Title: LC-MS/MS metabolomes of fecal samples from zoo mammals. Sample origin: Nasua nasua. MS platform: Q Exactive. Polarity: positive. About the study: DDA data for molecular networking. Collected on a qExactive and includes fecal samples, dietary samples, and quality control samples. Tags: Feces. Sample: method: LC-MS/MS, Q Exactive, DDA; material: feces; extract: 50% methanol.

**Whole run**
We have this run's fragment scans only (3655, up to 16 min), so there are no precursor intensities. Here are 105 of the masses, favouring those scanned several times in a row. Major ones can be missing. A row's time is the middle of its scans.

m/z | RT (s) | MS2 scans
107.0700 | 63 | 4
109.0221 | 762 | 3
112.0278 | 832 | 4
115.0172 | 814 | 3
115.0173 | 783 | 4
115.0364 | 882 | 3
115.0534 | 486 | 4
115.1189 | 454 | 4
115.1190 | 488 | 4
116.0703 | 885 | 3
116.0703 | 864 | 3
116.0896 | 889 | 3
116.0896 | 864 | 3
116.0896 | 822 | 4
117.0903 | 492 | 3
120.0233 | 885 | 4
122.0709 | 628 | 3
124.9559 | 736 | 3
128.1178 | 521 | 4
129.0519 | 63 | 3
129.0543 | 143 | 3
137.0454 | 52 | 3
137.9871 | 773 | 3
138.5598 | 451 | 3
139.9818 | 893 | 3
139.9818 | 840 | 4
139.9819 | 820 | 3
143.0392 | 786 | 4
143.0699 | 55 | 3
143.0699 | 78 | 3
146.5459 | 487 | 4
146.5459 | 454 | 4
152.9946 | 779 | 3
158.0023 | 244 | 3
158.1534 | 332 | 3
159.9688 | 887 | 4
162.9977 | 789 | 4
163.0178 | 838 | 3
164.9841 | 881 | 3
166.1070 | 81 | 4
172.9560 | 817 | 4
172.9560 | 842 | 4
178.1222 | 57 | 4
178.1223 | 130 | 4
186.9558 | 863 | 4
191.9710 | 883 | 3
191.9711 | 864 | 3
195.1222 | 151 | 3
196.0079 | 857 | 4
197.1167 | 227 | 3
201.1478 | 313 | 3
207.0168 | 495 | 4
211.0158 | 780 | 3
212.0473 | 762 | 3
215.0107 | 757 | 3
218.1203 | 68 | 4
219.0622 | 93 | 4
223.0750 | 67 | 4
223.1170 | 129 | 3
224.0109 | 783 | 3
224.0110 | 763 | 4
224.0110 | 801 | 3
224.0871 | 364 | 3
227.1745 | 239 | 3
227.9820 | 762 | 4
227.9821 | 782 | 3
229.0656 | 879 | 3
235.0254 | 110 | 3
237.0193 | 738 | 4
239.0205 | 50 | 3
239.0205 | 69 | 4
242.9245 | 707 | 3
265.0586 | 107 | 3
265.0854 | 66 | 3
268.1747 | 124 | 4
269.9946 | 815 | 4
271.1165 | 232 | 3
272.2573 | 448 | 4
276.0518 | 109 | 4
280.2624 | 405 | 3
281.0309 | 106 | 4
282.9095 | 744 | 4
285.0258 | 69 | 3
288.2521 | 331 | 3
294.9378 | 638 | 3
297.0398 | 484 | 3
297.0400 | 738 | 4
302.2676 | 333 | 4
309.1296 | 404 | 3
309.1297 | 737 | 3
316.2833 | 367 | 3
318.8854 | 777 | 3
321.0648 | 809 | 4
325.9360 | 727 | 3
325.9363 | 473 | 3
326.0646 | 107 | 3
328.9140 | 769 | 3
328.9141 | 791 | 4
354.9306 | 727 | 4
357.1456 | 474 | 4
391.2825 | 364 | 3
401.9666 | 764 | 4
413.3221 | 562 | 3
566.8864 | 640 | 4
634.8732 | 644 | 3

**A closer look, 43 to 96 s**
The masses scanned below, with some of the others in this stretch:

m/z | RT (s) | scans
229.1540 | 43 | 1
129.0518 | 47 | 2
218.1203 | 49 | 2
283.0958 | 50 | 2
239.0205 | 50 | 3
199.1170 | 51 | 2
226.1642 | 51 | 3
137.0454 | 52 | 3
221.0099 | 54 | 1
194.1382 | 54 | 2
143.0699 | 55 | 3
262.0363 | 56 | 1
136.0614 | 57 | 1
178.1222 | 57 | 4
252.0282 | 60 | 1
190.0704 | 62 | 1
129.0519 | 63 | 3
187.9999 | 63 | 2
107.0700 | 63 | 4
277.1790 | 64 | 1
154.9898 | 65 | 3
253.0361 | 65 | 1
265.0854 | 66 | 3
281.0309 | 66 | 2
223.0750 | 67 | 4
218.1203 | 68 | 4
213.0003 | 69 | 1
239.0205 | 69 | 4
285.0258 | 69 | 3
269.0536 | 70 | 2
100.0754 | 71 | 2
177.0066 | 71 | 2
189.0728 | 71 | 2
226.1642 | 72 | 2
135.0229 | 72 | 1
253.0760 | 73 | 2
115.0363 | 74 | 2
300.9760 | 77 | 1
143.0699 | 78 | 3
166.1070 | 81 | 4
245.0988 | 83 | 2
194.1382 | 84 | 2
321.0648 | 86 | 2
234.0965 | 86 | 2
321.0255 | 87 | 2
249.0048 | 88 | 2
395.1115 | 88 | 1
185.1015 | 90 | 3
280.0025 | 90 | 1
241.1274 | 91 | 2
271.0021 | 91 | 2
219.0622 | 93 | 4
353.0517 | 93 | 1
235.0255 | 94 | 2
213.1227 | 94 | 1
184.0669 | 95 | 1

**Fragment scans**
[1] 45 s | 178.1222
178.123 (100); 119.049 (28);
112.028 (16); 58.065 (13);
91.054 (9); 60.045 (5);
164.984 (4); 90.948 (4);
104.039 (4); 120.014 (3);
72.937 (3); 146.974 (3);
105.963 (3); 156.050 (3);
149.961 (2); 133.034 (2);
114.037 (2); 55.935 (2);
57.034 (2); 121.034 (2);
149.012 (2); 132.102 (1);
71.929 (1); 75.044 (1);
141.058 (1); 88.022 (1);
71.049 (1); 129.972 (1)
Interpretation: Mass differences fit C3H9N to 119.049. Fragment formulas: 119.049 C8H7O+, 91.054 C7H7+, 60.045 C2H6NO+, 58.065 C3H8N+. Likely formula C11H15NO ([M+H]+, ion C11H16NO+). (p = 0.81)

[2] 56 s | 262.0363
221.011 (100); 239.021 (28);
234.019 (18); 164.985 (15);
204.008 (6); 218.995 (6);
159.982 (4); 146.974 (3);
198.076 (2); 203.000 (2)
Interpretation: Ion formula probably C9H12NO6S+. A better scan would help confirm this. (p = 0.65)

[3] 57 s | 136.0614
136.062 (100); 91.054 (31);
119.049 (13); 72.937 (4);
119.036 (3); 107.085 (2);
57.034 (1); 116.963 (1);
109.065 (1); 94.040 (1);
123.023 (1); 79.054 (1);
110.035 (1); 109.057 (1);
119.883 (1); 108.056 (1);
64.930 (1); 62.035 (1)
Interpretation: The ion is C5H6N5+.

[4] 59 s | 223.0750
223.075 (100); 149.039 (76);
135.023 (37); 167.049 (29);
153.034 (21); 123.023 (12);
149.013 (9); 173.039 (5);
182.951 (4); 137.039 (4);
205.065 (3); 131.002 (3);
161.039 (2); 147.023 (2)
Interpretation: Ion formula probably C10H16NaO2S+. Another ion of the same compound would help confirm this. (p = 0.86)

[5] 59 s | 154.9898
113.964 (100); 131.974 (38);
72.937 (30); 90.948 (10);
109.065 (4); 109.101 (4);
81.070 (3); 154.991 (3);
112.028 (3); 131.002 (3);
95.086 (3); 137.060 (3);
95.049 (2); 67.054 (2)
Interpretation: Reads as inorganic or metal-containing ion. (p = 0.80)

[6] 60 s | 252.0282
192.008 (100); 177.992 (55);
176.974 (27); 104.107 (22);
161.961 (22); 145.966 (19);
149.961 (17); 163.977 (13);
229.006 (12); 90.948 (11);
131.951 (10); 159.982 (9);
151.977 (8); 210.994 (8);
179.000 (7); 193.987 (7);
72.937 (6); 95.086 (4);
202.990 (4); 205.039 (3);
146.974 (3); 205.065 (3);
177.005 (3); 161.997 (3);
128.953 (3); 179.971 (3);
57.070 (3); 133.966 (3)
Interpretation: Reads as iron adduct ion (FeC7H16O6+). (p = 0.90)

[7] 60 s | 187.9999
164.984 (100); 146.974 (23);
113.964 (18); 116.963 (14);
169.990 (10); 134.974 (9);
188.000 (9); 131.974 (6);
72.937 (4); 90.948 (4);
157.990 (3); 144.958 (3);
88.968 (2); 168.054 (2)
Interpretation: Reads as inorganic or metal-containing ion. (p = 0.80)

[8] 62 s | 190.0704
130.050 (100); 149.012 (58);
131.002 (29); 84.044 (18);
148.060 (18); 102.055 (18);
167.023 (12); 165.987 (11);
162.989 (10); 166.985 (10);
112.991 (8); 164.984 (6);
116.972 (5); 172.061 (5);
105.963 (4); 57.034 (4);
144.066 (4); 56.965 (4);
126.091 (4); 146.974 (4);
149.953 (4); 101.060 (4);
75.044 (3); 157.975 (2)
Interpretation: Mass differences fit C2H2O to 148.060, C2H4O2 to 130.050. Likely formula C7H11NO5 ([M+H]+, ion C7H12NO5+). A better scan would help confirm this. (p = 0.92).
Ranked candidates for C7H11NO5 [M+H]+:
  N-acetyl-dl-glutamic acid, CC(=O)NC(CCC(=O)O)C(=O)O 0.33
  something else 0.67

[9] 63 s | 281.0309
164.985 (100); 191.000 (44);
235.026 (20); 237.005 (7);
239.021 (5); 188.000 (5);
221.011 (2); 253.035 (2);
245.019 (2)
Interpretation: Mass differences fit CH2O2 to 235.026. Candidate ion formulas, none certain: C12H10ClN2O4+, score 0.45. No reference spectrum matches.

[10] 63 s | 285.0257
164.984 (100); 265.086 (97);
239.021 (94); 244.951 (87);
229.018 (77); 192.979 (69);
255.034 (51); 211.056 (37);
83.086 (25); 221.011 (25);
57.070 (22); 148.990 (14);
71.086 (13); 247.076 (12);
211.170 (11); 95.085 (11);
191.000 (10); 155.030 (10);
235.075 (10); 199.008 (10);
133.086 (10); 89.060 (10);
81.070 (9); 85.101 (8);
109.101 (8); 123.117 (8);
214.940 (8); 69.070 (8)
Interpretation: Reads as iron adduct ion (FeC7H17O8+). A better scan would help confirm this. (p = 0.74)

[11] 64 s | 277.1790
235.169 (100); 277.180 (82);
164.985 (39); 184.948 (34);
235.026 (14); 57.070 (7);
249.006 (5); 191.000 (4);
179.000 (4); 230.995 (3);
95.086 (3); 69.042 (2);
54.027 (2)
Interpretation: Mass differences fit C2H2O to 235.169. Ion formula probably C17H25O3+. A better scan would help confirm this. (p = 0.78)

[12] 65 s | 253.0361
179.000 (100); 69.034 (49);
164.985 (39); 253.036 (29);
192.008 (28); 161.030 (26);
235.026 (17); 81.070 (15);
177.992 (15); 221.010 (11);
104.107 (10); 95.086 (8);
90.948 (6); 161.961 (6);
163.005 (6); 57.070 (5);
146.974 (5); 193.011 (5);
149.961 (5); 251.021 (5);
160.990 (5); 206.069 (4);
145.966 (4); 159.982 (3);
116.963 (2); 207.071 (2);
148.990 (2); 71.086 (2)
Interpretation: Mass differences fit H2O to 235.026, CH4O to 221.010. Small ions: 95.086 C7H11+, 81.070 C6H9+, 69.034 C4H5O+, 57.070 C4H9+. Candidate ion formulas, none certain: C11H10ClN2O3+, score 0.25; C10H10N2O4P+, score 0.14. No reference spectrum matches.

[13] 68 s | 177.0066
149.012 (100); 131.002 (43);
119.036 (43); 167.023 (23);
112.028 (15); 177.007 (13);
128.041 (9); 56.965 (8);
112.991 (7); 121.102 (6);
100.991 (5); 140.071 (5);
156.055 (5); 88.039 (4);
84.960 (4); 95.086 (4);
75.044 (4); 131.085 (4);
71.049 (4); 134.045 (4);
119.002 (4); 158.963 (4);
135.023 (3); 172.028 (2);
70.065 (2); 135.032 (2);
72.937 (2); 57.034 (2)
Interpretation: Reads as metal adduct ion. (p = 0.84)

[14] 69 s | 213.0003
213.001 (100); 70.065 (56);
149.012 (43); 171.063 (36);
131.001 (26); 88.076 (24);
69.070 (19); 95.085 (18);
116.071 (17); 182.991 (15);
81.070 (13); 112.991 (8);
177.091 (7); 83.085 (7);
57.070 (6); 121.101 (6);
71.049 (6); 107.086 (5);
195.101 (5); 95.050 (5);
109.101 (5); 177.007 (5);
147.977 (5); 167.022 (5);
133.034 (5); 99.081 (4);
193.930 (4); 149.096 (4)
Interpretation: Mass differences fit CH2O to 182.991. No formula scored well. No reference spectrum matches.

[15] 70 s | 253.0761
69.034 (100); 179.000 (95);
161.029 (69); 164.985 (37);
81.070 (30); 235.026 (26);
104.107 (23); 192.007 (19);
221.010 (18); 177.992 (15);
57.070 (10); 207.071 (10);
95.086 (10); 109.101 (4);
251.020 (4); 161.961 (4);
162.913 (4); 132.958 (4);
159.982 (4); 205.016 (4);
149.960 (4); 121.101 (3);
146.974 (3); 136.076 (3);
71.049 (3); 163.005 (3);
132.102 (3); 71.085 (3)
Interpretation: Small ions: 95.086 C7H11+, 69.034 C4H5O+, 57.070 C4H9+. No formula scored well. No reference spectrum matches.

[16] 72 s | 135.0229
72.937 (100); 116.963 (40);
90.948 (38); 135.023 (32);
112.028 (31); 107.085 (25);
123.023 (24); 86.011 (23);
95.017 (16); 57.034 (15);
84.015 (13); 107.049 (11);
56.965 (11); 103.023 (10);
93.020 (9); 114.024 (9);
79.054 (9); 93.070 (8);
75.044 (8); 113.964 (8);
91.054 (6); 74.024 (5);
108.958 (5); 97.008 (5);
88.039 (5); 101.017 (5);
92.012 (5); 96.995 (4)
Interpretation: Small ions: 75.044 C3H7O2+, 74.024 C2H4NO2+, 57.034 C3H5O+. No formula scored well. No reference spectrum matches.

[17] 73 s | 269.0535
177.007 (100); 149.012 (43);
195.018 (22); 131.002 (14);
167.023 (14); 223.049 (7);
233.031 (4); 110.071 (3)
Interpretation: Reads as metal adduct ion. (p = 0.77)

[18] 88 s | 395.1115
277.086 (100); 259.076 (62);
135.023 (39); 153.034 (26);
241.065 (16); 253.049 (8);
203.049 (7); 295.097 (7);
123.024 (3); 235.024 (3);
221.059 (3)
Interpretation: Candidate ion formulas, none certain: C22H19O7+, score 0.90. Assuming C22H19O7+: assigned ions: 277.086 C18H13O3+, 259.076 C18H11O2+, 253.049 C15H9O4+. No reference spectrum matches.

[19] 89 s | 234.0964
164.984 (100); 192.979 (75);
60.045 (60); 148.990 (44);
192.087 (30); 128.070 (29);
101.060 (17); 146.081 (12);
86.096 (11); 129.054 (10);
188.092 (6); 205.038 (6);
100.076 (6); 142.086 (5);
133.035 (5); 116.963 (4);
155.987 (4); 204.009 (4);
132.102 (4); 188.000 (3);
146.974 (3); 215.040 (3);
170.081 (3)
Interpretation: Mass differences fit C2H2O to 192.087. Fragments: 192.087 C7H14NO5+, 60.045 C2H6NO+. Likely formula C9H15NO6 ([M+H]+, ion C9H16NO6+). Some main peaks are unassigned, so the spectrum may be mixed.

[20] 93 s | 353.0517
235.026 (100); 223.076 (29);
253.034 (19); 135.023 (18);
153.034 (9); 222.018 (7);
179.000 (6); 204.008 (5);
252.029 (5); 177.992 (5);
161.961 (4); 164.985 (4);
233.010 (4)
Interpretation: Candidate ion formulas, none certain: C14H14N2O7P+, score 0.78. The first would be C14H13N2O7P as [M+H]+. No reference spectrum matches.

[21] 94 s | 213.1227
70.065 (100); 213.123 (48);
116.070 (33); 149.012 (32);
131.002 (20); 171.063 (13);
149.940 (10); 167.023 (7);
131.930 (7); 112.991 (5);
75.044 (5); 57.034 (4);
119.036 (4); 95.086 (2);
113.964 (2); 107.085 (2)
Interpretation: Ion formula probably C10H17N2O3+. Possibly formed in the source. (p = 0.89)

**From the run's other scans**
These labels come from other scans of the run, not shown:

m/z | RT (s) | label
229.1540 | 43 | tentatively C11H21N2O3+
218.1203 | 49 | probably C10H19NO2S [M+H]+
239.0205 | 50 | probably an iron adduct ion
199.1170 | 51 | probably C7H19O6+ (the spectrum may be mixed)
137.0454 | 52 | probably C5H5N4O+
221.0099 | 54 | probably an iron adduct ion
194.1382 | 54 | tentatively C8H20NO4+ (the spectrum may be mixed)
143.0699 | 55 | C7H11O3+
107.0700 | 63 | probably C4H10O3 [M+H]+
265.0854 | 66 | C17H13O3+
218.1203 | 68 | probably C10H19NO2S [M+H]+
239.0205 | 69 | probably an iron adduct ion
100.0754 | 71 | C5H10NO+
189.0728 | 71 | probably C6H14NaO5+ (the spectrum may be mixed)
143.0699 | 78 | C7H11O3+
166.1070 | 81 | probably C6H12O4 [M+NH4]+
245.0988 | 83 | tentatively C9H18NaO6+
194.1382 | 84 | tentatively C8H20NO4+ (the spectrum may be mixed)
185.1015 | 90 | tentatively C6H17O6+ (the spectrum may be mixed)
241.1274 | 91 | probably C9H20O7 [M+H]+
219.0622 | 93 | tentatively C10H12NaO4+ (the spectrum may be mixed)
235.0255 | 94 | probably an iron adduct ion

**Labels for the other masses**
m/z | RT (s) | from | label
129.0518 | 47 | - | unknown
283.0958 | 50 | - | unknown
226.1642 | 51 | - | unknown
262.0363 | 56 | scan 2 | tentatively C9H12NO6S+
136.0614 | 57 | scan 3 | probably C5H6N5+
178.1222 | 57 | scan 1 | probably C11H15NO [M+H]+
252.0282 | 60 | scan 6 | probably an iron adduct ion
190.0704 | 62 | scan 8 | probably C7H11NO5 [M+H]+
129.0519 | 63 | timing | probably [M+Na]+ of the molecule that gives 107.0700 (C4H10O3)
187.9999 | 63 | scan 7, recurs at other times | probably an inorganic or metal-containing ion (perhaps background, or a peak's tail)
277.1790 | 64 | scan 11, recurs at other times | tentatively C17H25O3+ (perhaps background, or a peak's tail)
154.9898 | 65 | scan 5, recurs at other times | probably an inorganic or metal-containing ion (perhaps background, or a peak's tail)
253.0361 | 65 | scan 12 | unknown
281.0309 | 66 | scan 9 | unknown
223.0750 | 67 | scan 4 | tentatively C10H16NaO2S+
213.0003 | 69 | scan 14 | unknown
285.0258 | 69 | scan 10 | probably an iron adduct ion
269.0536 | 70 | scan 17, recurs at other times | probably a metal adduct ion (perhaps background, or a peak's tail)
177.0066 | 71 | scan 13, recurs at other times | probably a metal adduct ion (perhaps background, or a peak's tail)
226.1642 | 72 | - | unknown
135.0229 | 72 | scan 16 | unknown
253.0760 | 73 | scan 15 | unknown
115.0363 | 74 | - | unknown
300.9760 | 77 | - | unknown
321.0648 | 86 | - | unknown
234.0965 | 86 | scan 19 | probably C9H15NO6 [M+H]+ (the spectrum may be mixed)
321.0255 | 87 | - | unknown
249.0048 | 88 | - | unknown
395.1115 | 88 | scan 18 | unknown
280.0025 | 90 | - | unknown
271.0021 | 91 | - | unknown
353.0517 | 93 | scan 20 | unknown
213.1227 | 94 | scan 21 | tentatively C10H17N2O3+
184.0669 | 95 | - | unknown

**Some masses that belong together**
- At 63 s, 2 masses probably come from one molecule, C4H10O3: 107.0700 [M+H]+ and 129.0519 [M+Na]+.